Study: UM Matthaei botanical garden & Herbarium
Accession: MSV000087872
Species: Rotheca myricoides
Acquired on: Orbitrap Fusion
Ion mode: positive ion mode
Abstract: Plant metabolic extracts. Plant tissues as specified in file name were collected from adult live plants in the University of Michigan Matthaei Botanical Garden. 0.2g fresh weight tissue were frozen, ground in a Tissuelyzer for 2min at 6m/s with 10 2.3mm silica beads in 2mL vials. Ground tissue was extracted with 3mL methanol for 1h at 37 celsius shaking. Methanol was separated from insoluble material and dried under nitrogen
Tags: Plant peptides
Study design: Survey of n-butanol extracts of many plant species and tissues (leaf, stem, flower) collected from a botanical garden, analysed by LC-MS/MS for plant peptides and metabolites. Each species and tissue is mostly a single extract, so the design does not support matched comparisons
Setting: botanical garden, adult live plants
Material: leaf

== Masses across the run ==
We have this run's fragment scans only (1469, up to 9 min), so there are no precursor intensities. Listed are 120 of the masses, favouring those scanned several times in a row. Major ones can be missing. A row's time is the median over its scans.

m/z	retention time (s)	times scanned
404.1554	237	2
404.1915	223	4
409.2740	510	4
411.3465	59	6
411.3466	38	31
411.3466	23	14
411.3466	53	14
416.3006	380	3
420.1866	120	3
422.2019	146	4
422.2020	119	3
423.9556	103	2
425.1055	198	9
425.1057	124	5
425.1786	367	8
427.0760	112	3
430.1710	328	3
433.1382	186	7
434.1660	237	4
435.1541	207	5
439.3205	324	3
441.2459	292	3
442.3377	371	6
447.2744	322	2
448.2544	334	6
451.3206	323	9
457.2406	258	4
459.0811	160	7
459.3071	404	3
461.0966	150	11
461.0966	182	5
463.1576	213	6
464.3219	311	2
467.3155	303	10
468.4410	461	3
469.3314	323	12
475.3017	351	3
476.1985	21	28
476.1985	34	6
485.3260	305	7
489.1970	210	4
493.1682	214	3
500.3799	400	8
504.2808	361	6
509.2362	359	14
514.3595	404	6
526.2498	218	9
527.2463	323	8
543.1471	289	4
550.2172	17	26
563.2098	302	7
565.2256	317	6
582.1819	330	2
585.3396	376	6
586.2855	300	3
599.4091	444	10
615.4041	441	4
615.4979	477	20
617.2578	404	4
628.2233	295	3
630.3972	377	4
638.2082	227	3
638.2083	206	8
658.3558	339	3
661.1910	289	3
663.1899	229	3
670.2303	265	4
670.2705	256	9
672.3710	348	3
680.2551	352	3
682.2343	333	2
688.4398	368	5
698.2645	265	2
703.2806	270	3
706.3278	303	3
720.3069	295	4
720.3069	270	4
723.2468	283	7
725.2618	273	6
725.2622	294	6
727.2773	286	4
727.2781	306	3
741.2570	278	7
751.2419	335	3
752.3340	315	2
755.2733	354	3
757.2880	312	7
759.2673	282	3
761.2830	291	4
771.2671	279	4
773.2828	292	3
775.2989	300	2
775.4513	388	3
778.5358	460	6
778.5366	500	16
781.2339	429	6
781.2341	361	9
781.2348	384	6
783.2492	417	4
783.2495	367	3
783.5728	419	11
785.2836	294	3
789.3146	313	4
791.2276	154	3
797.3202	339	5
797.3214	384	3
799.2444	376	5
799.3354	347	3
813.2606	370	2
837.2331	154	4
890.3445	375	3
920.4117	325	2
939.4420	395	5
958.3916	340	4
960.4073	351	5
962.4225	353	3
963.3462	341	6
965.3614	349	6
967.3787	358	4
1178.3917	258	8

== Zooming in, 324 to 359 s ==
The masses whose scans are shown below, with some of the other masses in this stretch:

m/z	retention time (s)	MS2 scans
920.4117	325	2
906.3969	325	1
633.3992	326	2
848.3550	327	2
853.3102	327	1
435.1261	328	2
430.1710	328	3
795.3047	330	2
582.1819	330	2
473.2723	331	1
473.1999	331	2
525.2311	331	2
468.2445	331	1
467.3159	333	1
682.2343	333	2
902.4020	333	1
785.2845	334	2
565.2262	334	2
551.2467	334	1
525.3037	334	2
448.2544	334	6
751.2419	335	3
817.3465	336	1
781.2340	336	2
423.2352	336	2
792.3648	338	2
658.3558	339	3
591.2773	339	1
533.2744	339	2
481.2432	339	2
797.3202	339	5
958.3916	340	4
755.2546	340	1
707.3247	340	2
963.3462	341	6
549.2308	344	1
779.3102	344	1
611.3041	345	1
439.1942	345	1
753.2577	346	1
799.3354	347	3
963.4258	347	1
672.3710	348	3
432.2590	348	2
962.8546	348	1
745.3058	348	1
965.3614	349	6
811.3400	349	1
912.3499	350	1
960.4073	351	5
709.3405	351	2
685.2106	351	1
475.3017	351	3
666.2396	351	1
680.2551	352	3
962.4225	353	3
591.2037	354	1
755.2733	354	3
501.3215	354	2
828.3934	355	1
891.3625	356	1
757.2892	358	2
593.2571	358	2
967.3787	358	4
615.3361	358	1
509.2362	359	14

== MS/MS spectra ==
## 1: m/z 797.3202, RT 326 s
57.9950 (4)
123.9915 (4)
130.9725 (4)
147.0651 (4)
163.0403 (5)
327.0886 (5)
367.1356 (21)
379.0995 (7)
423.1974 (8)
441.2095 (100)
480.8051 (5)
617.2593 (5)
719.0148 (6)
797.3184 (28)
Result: Ion C36H54NaO18+, likely [M+Na]+ of C36H54O18; structure open. Estimated probability 0.88.
Peaks:
  147.0651: C6H11O4+
  327.0886: C9H20NaO11+
  367.1356: C16H24NaO8+
  379.0995: C16H20NaO9+
  441.2095: C20H34NaO9+
  617.2593: C30H42NaO12+
  797.3184: precursor

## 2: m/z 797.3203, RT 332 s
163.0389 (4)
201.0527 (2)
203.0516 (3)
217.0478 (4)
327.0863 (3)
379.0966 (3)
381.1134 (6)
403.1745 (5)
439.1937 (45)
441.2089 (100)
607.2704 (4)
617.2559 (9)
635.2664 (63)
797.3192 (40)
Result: Ion C36H54NaO18+, likely [M+Na]+ of C36H54O18; structure open. This scan alone may not settle the call. Estimated probability 0.73.
Peaks:
  163.0389: C9H7O3+
  217.0478: C10H10NaO4+
  381.1134: C25H17O4+
  439.1937: C20H32NaO9+
  441.2089: C20H34NaO9+
  607.2704: C29H44NaO12+
  617.2559: C30H42NaO12+
  635.2664: C30H44NaO13+
  797.3192: precursor

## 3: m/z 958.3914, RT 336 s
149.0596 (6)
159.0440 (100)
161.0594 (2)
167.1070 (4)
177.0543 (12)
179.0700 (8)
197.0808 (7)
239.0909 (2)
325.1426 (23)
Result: Ion C44H64NO22+, likely [M+NH4]+ of C44H60O22; structure open. This ion alone may not settle the call. Estimated probability 0.89.
Peaks:
  149.0596: C9H9O2+
  159.0440: C10H7O2+
  167.1070: C10H15O2+
  177.0543: C10H9O3+
  179.0700: C10H11O3+
  197.0808: C10H13O4+
  325.1426: C20H21O4+

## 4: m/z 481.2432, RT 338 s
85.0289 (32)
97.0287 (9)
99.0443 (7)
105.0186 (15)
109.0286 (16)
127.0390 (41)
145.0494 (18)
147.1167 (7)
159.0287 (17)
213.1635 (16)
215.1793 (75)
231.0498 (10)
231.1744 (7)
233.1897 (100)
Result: The ion is C25H37O9+. Estimated probability 0.95.
Peaks:
  85.0289: C4H5O2+
  97.0287: C5H5O2+
  99.0443: C5H7O2+
  105.0186: C3H5O4+
  109.0286: C6H5O2+
  127.0390: C6H7O3+
  145.0494: C6H9O4+
  147.1167: C11H15+
  159.0287: C6H7O5+
  213.1635: C16H21+
  215.1793: C16H23+
  231.0498: C9H11O7+
  231.1744: C16H23O+
  233.1897: C16H25O+

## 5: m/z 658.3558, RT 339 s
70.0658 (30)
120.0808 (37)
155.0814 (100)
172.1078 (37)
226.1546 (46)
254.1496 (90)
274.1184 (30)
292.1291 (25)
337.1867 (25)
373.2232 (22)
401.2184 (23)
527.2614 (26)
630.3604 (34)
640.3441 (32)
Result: Ion C32H48N7O8+, likely [M+H]+ of C32H47N7O8; structure open. Estimated probability 1.00.
Peaks:
  70.0658: C4H8N+
  120.0808: C8H10N+
  155.0814: C7H11N2O2+
  172.1078: C7H14N3O2+
  226.1546: C11H20N3O2+
  254.1496: C12H20N3O3+
  274.1184: C14H16N3O3+
  292.1291: C14H18N3O4+
  527.2614: C26H35N6O6+
  630.3604: C31H48N7O7+ (CO lost)
  640.3441: C32H46N7O7+ (H2O lost)

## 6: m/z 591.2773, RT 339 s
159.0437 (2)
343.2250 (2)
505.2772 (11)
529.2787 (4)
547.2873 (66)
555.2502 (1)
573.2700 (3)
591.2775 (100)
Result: Ion C29H44NaO11+, likely [M+Na]+ of C29H44O11; structure open. Estimated probability 0.83.
Peaks:
  505.2772: C26H42NaO8+ (C3H2O3 lost)
  529.2787: C28H42NaO8+ (CH2O3 lost)
  547.2873: C28H44NaO9+ (CO2 lost)
  573.2700: C29H42NaO10+ (H2O lost)
  591.2775: precursor

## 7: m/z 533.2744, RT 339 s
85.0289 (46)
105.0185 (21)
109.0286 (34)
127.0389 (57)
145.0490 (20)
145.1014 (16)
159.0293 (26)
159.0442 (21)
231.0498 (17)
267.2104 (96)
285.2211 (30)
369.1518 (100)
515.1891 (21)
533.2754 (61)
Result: The ion is C29H41O9+. Estimated probability 0.97.
Peaks:
  85.0289: C4H5O2+
  105.0185: C3H5O4+
  109.0286: C6H5O2+
  127.0389: C6H7O3+
  145.0490: C6H9O4+
  145.1014: C11H13+
  159.0293: C6H7O5+
  159.0442: C10H7O2+
  231.0498: C9H11O7+
  267.2104: C20H27+
  285.2211: C20H29O+
  533.2754: precursor

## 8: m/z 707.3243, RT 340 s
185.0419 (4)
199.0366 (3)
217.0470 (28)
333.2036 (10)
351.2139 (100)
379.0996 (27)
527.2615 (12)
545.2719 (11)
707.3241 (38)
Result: Ion C34H52NaO14+, likely [M+Na]+ of C34H52O14; structure open. Estimated probability 0.97.
Peaks:
  217.0470: C10H10NaO4+
  333.2036: C18H30NaO4+
  351.2139: C18H32NaO5+
  379.0996: C16H20NaO9+
  527.2615: C28H40NaO8+
  545.2719: C28H42NaO9+
  707.3241: precursor

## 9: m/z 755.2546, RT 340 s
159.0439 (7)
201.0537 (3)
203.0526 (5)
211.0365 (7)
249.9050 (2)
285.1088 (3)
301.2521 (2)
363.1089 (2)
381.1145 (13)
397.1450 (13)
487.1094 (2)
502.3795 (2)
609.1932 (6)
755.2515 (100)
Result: Tentative composition C36H44NaO16+. This ion alone may not settle the call. Estimated probability 0.63.
Peaks:
  159.0439: C10H7O2+
  203.0526: C6H12NaO6+
  211.0365: C11H8NaO3+
  285.1088: C15H18NaO4+
  363.1089: C18H19O8+
  397.1450: C26H21O4+
  487.1094: C20H23O14+
  609.1932: C30H34NaO12+
  755.2515: precursor

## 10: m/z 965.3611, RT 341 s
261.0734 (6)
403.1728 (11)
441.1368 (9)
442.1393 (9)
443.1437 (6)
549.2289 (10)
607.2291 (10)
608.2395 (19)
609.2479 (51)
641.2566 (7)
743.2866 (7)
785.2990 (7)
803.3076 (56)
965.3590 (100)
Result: Ion C44H62NaO22+, likely [M+Na]+ of C44H62O22; structure open. This scan alone may not settle the call. Estimated probability 0.88.
Peaks:
  261.0734: C12H14NaO5+
  403.1728: C20H28NaO7+
  441.1368: C18H26NaO11+
  443.1437: C34H19O+
  549.2289: C26H38NaO11+
  641.2566: C32H42NaO12+
  743.2866: C36H48NaO15+
  785.2990: C38H50NaO16+
  803.3076: C38H52NaO17+
  965.3590: precursor

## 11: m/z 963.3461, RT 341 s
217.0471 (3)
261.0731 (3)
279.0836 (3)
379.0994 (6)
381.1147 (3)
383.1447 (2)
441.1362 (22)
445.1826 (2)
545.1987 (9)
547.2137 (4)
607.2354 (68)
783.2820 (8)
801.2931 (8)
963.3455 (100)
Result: Elutes with scan 3, and together they fit one molecule, C44H60O22, as [M+NH4]+ there and [M+Na]+ here. The ion is then C44H60NaO22+.
Peaks:
  217.0471: C10H10NaO4+
  261.0731: C12H14NaO5+
  279.0836: C12H16NaO6+
  379.0994: C16H20NaO9+
  441.1362: C18H26NaO11+
  545.1987: C26H34NaO11+
  547.2137: C26H36NaO11+
  607.2354: C28H40NaO13+
  783.2820: C38H48NaO16+
  801.2931: C38H50NaO17+
  963.3455: precursor

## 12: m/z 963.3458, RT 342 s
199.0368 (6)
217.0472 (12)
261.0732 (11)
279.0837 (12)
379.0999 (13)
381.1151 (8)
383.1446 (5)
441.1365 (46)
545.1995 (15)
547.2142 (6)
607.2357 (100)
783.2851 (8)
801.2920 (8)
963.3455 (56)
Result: Comes out with scan 3, and the two masses fit one molecule, C44H60O22, as [M+NH4]+ there and [M+Na]+ here. So this ion is probably C44H60NaO22+.
Peaks:
  199.0368: C10H8NaO3+
  217.0472: C10H10NaO4+
  261.0732: C12H14NaO5+
  279.0837: C12H16NaO6+
  379.0999: C16H20NaO9+
  381.1151: C16H22NaO9+
  383.1446: C29H19O+
  441.1365: C18H26NaO11+
  545.1995: C26H34NaO11+
  547.2142: C26H36NaO11+
  607.2357: C28H40NaO13+
  783.2851: C38H48NaO16+
  801.2920: C38H50NaO17+
  963.3455: precursor

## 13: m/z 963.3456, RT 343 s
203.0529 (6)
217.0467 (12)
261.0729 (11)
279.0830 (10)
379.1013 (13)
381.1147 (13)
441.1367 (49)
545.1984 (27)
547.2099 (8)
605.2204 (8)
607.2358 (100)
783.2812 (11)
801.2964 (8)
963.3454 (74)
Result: Appears at about the same time as scan 3, and together they fit one molecule, C44H60O22, as [M+NH4]+ there and [M+Na]+ here. So this ion is probably C44H60NaO22+.
Peaks:
  203.0529: C6H12NaO6+
  217.0467: C10H10NaO4+
  261.0729: C12H14NaO5+
  279.0830: C12H16NaO6+
  381.1147: C16H22NaO9+
  441.1367: C18H26NaO11+
  545.1984: C26H34NaO11+
  607.2358: C28H40NaO13+
  783.2812: C38H48NaO16+
  963.3454: precursor

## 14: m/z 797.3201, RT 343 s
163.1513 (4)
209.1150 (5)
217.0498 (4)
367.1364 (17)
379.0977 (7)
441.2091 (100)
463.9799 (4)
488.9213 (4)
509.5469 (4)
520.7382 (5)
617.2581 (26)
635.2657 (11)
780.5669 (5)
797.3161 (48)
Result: Ion C36H54NaO18+, likely [M+Na]+ of C36H54O18; structure open. Estimated probability 0.90.
Peaks:
  209.1150: C10H18NaO3+
  217.0498: C12H9O4+
  367.1364: C16H24NaO8+
  379.0977: C25H15O4+
  441.2091: C20H34NaO9+
  617.2581: C30H42NaO12+
  635.2657: C30H44NaO13+
  797.3161: precursor

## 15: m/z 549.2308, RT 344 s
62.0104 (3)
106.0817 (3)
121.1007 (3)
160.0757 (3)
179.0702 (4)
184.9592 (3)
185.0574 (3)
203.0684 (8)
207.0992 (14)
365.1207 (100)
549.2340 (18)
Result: Ion C26H38NaO11+, likely [M+Na]+ of C26H38O11; structure open. Estimated probability 0.99. Likely class: Prenol lipids.
Peaks:
  203.0684: C10H12NaO3+
  207.0992: C10H16NaO3+
  365.1207: C16H22NaO8+
  549.2340: precursor
Candidates for C26H38O11 [M+Na]+, with the chance of each:
  CC(=CCO)CCC=C(C)C(=O)OC1(C)CCC2C(C=O)=COC(OC3OC(CO)C(O)C(O)C3O)C21 (in silico), p=5%
  CC(=CCO)CCC=C(C)C(=O)OC1CC(C)C2C(OC3OC(CO)C(O)C(O)C3O)OC=C(C=O)C12, p=5%
  other, p=90%

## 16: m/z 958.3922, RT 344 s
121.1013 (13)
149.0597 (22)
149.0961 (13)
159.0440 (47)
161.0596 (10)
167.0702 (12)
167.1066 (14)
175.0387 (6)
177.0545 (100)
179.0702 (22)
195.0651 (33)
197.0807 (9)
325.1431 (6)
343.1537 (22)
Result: Ion C44H64NO22+, likely [M+NH4]+ of C44H60O22; structure open. This ion alone may not settle the call. Estimated probability 0.92.
Peaks:
  121.1013: C9H13+
  149.0597: C9H9O2+
  149.0961: C10H13O+
  159.0440: C10H7O2+
  161.0596: C10H9O2+
  167.0702: C9H11O3+
  167.1066: C10H15O2+
  175.0387: C10H7O3+
  177.0545: C10H9O3+
  179.0702: C10H11O3+
  195.0651: C10H11O4+
  197.0807: C10H13O4+
  325.1431: C20H21O4+
  343.1537: C20H23O5+

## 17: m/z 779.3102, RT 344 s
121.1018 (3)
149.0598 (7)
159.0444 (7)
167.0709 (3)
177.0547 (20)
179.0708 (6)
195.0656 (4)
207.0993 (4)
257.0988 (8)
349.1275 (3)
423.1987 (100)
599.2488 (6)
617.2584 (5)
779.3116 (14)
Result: Tentative composition C36H52NaO17+. This ion alone may not settle the call. Estimated probability 0.86.
Peaks:
  149.0598: C9H9O2+
  159.0444: C10H7O2+
  177.0547: C10H9O3+
  179.0708: C10H11O3+
  207.0993: C10H16NaO3+
  257.0988: C10H18NaO6+
  423.1987: C20H32NaO8+
  599.2488: C30H40NaO11+
  617.2584: C30H42NaO12+
  779.3116: precursor

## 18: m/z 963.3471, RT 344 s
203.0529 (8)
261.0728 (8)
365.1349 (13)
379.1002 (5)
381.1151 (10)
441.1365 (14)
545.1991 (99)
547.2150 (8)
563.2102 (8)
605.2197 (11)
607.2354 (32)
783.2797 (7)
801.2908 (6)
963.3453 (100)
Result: Appears at about the same time as scan 3, and the two masses fit one molecule, C44H60O22, as [M+NH4]+ there and [M+Na]+ here. That would make the ion C44H60NaO22+.
Peaks:
  203.0529: C6H12NaO6+
  261.0728: C12H14NaO5+
  365.1349: C20H22NaO5+
  379.1002: C16H20NaO9+
  381.1151: C16H22NaO9+
  441.1365: C18H26NaO11+
  545.1991: C26H34NaO11+
  547.2150: C26H36NaO11+
  605.2197: C28H38NaO13+
  607.2354: C28H40NaO13+
  801.2908: C38H50NaO17+
  963.3453: precursor

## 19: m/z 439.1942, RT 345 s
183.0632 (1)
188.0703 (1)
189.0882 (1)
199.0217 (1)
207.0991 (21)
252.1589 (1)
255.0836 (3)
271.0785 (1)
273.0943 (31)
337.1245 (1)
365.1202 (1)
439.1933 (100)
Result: Ion C20H32NaO9+, likely [M+Na]+ of C20H32O9; structure open. Estimated probability 0.98.
Peaks:
  189.0882: C10H14NaO2+
  207.0991: C10H16NaO3+
  255.0836: C10H16NaO6+
  273.0943: C10H18NaO7+
  439.1933: precursor

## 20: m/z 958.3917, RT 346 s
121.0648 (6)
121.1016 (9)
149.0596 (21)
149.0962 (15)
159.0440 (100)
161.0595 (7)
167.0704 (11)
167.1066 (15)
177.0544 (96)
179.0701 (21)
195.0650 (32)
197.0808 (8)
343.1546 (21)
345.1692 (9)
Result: Ion C44H64NO22+, likely [M+NH4]+ of C44H60O22; structure open. This ion alone may not settle the call. Estimated probability 0.90.
Peaks:
  121.0648: C8H9O+
  121.1016: C9H13+
  149.0596: C9H9O2+
  149.0962: C10H13O+
  159.0440: C10H7O2+
  161.0595: C10H9O2+
  167.0704: C9H11O3+
  167.1066: C10H15O2+
  177.0544: C10H9O3+
  179.0701: C10H11O3+
  195.0650: C10H11O4+
  197.0808: C10H13O4+
  343.1546: C20H23O5+
  345.1692: C20H25O5+

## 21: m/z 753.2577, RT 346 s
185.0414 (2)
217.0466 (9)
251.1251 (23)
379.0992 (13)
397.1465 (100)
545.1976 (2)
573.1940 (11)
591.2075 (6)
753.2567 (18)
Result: Ion C33H46NaO18+, likely [M+Na]+ of C33H46O18; structure open. Estimated probability 0.97.
Peaks:
  217.0466: C10H10NaO4+
  251.1251: C12H20NaO4+
  379.0992: C16H20NaO9+
  397.1465: C17H26NaO9+
  573.1940: C27H34NaO12+
  753.2567: precursor

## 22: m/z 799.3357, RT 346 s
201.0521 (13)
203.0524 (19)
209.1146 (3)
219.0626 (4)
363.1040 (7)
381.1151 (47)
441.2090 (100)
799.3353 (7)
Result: Ion C36H56NaO18+, likely [M+Na]+ of C36H56O18; structure open. Estimated probability 0.88.
Peaks:
  201.0521: C10H10NaO3+
  203.0524: C6H12NaO6+
  363.1040: C16H20NaO8+
  381.1151: C16H22NaO9+
  441.2090: C20H34NaO9+
  799.3353: precursor

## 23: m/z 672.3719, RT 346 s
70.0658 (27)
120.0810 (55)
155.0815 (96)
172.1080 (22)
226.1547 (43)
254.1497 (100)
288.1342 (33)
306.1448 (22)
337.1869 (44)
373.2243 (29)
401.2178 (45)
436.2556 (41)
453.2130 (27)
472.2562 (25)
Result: Ion C33H50N7O8+, likely [M+H]+ of C33H49N7O8; structure open. Estimated probability 1.00.
Peaks:
  70.0658: C4H8N+
  120.0810: C8H10N+
  155.0815: C7H11N2O2+
  172.1080: C7H14N3O2+
  226.1547: C11H20N3O2+
  254.1497: C12H20N3O3+
  288.1342: C15H18N3O3+
  306.1448: C15H20N3O4+
  436.2556: C21H34N5O5+
  453.2130: C24H29N4O5+
  472.2562: C24H34N5O5+

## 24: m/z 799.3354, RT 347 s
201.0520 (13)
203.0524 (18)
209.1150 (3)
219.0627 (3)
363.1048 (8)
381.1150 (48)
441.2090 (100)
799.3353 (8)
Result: Ion C36H56NaO18+, likely [M+Na]+ of C36H56O18; structure open. Estimated probability 0.88. Likely class: Prenol lipids.
Peaks:
  201.0520: C10H10NaO3+
  203.0524: C6H12NaO6+
  363.1048: C16H20NaO8+
  381.1150: C16H22NaO9+
  441.2090: C20H34NaO9+
  799.3353: precursor

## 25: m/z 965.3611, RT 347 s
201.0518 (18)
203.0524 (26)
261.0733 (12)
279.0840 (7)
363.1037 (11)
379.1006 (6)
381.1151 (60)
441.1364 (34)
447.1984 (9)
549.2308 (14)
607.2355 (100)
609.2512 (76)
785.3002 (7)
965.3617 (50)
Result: Ion C44H62NaO22+, likely [M+Na]+ of C44H62O22; structure open. Estimated probability 0.98.
Peaks:
  201.0518: C10H10NaO3+
  203.0524: C6H12NaO6+
  261.0733: C12H14NaO5+
  279.0840: C12H16NaO6+
  379.1006: C16H20NaO9+
  381.1151: C16H22NaO9+
  441.1364: C18H26NaO11+
  447.1984: C22H32NaO8+
  607.2355: C28H40NaO13+
  609.2512: C28H42NaO13+
  785.3002: C38H50NaO16+
  965.3617: precursor

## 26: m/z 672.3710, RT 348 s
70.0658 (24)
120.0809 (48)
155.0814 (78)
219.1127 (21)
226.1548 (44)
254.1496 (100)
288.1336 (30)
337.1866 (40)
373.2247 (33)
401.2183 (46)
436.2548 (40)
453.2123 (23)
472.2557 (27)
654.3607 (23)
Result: Ion C33H50N7O8+, likely [M+H]+ of C33H49N7O8; structure open. Estimated probability 1.00.
Peaks:
  70.0658: C4H8N+
  120.0809: C8H10N+
  155.0814: C7H11N2O2+
  219.1127: C12H15N2O2+
  226.1548: C11H20N3O2+
  254.1496: C12H20N3O3+
  288.1336: C15H18N3O3+
  373.2247: C20H29N4O3+
  436.2548: C21H34N5O5+
  472.2557: C24H34N5O5+
  654.3607: C33H48N7O7+ (H2O lost)

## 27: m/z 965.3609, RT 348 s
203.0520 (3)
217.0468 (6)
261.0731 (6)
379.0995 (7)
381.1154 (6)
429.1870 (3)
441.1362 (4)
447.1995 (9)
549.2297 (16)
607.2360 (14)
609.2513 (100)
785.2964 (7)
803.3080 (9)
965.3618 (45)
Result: Ion C44H62NaO22+, likely [M+Na]+ of C44H62O22; structure open. Estimated probability 0.98.
Peaks:
  217.0468: C10H10NaO4+
  261.0731: C12H14NaO5+
  379.0995: C16H20NaO9+
  381.1154: C16H22NaO9+
  441.1362: C18H26NaO11+
  447.1995: C22H32NaO8+
  549.2297: C26H38NaO11+
  607.2360: C28H40NaO13+
  609.2513: C28H42NaO13+
  785.2964: C38H50NaO16+
  803.3080: C38H52NaO17+
  965.3618: precursor

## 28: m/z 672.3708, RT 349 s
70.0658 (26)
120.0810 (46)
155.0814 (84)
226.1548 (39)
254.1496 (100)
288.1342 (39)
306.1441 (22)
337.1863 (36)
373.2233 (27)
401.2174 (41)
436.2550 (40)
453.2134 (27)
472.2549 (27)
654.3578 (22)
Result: Ion C33H50N7O8+, likely [M+H]+ of C33H49N7O8; structure open. Estimated probability 1.00. Likely class: Carboxylic acids and derivatives.
Peaks:
  70.0658: C4H8N+
  120.0810: C8H10N+
  155.0814: C7H11N2O2+
  226.1548: C11H20N3O2+
  254.1496: C12H20N3O3+
  288.1342: C15H18N3O3+
  306.1441: C15H20N3O4+
  436.2550: C21H34N5O5+
  453.2134: C24H29N4O5+
  472.2549: C24H34N5O5+

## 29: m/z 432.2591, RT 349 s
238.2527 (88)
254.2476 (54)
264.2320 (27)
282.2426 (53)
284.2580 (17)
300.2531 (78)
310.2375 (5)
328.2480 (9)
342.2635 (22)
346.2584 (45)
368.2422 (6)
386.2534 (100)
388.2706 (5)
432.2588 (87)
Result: Ion C21H38NO8+, likely [M+H]+ of C21H37NO8; structure open. Estimated probability 0.94.
Peaks:
  238.2527: C16H32N+
  254.2476: C16H32NO+
  264.2320: C17H30NO+
  282.2426: C17H32NO2+
  284.2580: C17H34NO2+
  300.2531: C17H34NO3+
  310.2375: C18H32NO3+
  328.2480: C18H34NO4+
  342.2635: C19H36NO4+ (C2H2O4 lost)
  346.2584: C18H36NO5+ (C3H2O3 lost)
  368.2422: C20H34NO5+ (CH2O2 + H2O lost)
  386.2534: C20H36NO6+ (CH2O2 lost)
  388.2706: C20H38NO6+ (CO2 lost)
  432.2588: precursor

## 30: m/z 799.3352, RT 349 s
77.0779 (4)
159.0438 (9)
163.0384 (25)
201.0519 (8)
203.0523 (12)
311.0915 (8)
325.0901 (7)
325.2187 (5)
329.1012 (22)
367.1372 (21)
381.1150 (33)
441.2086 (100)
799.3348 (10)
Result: Ion C36H56NaO18+, likely [M+Na]+ of C36H56O18; structure open. Estimated probability 0.86.
Peaks:
  159.0438: C10H7O2+
  163.0384: C9H7O3+
  201.0519: C10H10NaO3+
  203.0523: C6H12NaO6+
  311.0915: C18H15O5+
  325.0901: C13H18NaO8+
  367.1372: C16H24NaO8+
  381.1150: C16H22NaO9+
  441.2086: C20H34NaO9+
  799.3348: precursor

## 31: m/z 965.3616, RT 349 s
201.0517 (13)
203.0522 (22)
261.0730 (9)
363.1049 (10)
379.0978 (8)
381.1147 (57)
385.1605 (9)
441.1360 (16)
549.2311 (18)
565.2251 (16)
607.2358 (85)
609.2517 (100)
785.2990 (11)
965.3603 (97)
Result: Ion C44H62NaO22+, likely [M+Na]+ of C44H62O22; structure open. Estimated probability 0.97.
Peaks:
  201.0517: C10H10NaO3+
  203.0522: C6H12NaO6+
  261.0730: C12H14NaO5+
  363.1049: C16H20NaO8+
  379.0978: C25H15O4+
  381.1147: C16H22NaO9+
  385.1605: C29H21O+
  565.2251: C26H38NaO12+
  607.2358: C28H40NaO13+
  785.2990: C38H50NaO16+
  965.3603: precursor

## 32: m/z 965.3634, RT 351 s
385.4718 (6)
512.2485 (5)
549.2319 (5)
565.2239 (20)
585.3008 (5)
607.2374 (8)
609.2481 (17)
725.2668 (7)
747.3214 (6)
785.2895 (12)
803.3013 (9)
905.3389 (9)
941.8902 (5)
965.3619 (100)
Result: Ion C44H62NaO22+, likely [M+Na]+ of C44H62O22; structure open. Estimated probability 0.91. Likely class: Prenol lipids. This scan alone may not settle the call.
Peaks:
  565.2239: C26H38NaO12+
  785.2895: C36H49O19+
  803.3013: C36H51O20+
  905.3389: C42H58NaO20+ (C2H4O2 lost)
  965.3619: precursor

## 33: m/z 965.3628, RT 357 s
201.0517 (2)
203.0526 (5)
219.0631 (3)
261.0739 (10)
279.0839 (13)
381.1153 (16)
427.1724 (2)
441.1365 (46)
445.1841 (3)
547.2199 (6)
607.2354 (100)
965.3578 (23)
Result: Ion C44H62NaO22+, likely [M+Na]+ of C44H62O22; structure open. This scan alone may not settle the call. Estimated probability 0.81.
Peaks:
  203.0526: C6H12NaO6+
  261.0739: C12H14NaO5+
  279.0839: C12H16NaO6+
  381.1153: C16H22NaO9+
  441.1365: C18H26NaO11+
  607.2354: C28H40NaO13+
  965.3578: precursor

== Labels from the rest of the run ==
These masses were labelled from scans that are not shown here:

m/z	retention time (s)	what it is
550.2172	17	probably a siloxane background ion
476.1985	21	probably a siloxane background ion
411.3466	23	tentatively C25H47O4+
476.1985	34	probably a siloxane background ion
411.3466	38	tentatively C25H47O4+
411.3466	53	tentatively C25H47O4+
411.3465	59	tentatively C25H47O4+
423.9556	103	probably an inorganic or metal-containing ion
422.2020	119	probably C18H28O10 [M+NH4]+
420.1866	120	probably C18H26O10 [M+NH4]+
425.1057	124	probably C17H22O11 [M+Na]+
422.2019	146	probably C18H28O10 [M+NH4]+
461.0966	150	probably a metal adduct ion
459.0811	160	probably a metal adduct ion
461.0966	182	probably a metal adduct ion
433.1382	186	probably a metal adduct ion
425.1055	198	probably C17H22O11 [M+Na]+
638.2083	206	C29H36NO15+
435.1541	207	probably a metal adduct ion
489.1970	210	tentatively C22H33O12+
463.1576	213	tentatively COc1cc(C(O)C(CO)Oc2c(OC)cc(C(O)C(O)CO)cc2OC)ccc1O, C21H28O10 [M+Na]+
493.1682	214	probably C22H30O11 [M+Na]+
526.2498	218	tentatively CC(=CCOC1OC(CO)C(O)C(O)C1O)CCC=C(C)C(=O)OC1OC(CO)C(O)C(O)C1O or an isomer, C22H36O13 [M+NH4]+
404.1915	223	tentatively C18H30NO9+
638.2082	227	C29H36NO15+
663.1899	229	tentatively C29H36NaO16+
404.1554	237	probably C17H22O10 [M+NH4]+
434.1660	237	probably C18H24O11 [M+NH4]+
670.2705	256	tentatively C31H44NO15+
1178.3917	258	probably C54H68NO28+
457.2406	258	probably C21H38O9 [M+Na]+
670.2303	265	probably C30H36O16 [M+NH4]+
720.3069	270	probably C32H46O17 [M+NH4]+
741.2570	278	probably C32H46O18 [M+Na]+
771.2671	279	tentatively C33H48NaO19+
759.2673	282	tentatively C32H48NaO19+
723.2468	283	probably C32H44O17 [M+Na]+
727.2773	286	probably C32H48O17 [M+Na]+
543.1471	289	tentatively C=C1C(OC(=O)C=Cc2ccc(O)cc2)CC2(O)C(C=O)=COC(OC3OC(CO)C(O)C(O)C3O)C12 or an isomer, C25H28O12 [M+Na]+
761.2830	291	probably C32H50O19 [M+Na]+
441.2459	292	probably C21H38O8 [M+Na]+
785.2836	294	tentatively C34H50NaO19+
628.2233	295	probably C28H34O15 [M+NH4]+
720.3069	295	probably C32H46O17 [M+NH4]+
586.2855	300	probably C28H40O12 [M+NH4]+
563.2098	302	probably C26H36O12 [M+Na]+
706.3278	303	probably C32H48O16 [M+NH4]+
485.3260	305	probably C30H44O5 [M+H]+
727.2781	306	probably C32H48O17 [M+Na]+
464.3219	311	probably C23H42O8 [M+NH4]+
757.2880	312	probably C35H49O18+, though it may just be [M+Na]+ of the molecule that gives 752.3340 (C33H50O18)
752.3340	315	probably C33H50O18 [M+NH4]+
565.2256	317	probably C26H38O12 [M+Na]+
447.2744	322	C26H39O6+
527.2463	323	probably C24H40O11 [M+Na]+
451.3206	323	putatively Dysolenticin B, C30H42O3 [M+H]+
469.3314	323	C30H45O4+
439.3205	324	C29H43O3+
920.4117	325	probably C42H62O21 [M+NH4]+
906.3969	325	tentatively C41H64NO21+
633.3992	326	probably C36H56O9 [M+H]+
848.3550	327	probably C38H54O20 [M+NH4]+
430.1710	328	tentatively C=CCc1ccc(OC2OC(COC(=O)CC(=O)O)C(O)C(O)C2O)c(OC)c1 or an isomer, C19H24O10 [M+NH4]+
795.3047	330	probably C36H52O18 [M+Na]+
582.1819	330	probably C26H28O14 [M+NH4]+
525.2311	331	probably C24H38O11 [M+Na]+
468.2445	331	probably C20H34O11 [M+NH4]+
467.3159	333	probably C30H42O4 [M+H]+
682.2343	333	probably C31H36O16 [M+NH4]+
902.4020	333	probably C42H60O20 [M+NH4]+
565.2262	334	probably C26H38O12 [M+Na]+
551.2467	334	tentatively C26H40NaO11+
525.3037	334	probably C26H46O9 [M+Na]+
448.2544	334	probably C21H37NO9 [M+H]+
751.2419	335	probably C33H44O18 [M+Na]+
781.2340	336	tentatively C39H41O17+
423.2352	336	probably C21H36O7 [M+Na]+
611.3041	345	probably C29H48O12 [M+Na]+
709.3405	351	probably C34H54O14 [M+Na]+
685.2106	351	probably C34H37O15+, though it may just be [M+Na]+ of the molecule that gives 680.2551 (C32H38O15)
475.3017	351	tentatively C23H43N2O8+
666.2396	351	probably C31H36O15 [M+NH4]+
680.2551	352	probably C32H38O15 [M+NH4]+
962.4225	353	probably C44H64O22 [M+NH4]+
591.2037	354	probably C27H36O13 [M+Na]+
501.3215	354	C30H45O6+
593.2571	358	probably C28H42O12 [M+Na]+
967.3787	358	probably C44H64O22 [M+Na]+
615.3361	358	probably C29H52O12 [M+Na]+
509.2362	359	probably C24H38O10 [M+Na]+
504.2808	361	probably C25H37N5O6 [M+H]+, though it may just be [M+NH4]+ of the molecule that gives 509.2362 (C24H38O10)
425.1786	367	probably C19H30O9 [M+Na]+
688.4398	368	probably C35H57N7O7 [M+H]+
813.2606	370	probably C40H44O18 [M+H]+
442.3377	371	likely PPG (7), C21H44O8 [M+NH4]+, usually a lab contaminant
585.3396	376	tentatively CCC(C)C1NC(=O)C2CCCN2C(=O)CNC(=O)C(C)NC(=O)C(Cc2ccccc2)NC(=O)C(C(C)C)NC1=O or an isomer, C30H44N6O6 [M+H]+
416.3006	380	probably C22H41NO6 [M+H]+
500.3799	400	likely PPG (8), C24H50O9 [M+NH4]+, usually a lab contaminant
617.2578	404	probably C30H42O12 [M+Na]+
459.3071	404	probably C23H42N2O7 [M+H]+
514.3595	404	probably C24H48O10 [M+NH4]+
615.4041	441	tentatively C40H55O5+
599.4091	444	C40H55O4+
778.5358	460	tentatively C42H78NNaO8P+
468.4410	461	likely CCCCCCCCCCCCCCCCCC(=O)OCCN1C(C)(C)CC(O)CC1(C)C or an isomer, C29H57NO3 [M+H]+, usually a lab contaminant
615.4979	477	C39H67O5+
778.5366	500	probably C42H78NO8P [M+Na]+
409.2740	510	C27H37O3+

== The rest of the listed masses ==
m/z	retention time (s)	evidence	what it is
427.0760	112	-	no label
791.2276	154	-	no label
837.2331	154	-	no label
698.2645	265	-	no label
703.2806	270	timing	probably [M+H]+ of the molecule that gives 720.3069 (C32H46O17)
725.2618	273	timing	probably [M+Na]+ of the molecule that gives 720.3069 (C32H46O17)
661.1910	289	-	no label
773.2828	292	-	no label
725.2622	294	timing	probably [M+Na]+ of the molecule that gives 720.3069 (C32H46O17)
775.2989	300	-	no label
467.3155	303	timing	probably [M+H-H2O]+ of the molecule that gives 485.3260 (C30H44O5)
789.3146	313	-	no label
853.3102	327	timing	probably [M+Na]+ of the molecule that gives 848.3550 (C38H54O20)
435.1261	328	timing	probably [M+Na]+ of the molecule that gives 430.1710 (C19H24O10)
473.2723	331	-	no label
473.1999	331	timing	probably [M+Na]+ of the molecule that gives 468.2445 (C20H34O11)
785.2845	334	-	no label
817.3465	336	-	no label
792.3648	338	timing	probably [M+NH4]+ of the molecule that gives 797.3202 (C36H54O18)
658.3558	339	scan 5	probably C32H47N7O8 [M+H]+
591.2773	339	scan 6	probably C29H44O11 [M+Na]+
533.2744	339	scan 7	C29H41O9+
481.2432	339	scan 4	C25H37O9+
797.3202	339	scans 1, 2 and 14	probably C36H54O18 [M+Na]+
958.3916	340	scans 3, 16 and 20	probably C44H60O22 [M+NH4]+
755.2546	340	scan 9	tentatively C36H44NaO16+
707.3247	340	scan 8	probably C34H52O14 [M+Na]+
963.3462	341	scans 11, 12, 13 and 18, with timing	probably [M+Na]+ of the molecule that gives 958.3916 (C44H60O22)
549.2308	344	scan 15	probably C26H38O11 [M+Na]+
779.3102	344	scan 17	tentatively C36H52NaO17+
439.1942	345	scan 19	probably C20H32O9 [M+Na]+
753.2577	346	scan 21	probably C33H46O18 [M+Na]+
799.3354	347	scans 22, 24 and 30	probably C36H56O18 [M+Na]+
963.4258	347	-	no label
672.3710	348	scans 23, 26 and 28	probably C33H49N7O8 [M+H]+
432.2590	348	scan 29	probably C21H37NO8 [M+H]+
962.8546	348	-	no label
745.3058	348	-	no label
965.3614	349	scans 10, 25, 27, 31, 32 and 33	probably C44H62O22 [M+Na]+
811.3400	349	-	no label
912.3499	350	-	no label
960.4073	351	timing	probably [M+NH4]+ of the molecule that gives 965.3614 (C44H62O22)
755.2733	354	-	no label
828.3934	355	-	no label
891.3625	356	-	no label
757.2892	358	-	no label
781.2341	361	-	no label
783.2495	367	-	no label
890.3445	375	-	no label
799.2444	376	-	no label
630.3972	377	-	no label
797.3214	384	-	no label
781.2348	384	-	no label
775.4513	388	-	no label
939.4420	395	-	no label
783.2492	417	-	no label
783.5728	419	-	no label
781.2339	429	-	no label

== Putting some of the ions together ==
- At 270 s, 3 masses probably come from one molecule, C32H46O17: 720.3069 [M+NH4]+, 703.2806 [M+H]+ and 725.2618 [M+Na]+.
- At 295 s, 2 masses probably come from one molecule, C32H46O17: 720.3069 [M+NH4]+ and 725.2622 [M+Na]+.
- At 305 s, 2 masses probably come from one molecule, C30H44O5: 485.3260 [M+H]+ and 467.3155 [M+H-H2O]+.
- At 327 s, 2 masses probably come from one molecule, C38H54O20: 848.3550 [M+NH4]+ and 853.3102 [M+Na]+.
- At 328 s, 2 masses probably come from one molecule, tentatively C=CCc1ccc(OC2OC(COC(=O)CC(=O)O)C(O)C(O)C2O)c(OC)c1 or an isomer (C19H24O10): 430.1710 [M+NH4]+ and 435.1261 [M+Na]+.
- At 331 s, 2 masses probably come from one molecule, C20H34O11: 468.2445 [M+NH4]+ and 473.1999 [M+Na]+.
- At 339 s, 2 masses probably come from one molecule, C36H54O18: 797.3202 [M+Na]+ and 792.3648 [M+NH4]+.
- At 340 s, 2 masses probably come from one molecule, C44H60O22: 958.3916 [M+NH4]+ and 963.3462 [M+Na]+.
- At 349 s, 2 masses probably come from one molecule, C44H62O22: 965.3614 [M+Na]+ and 960.4073 [M+NH4]+.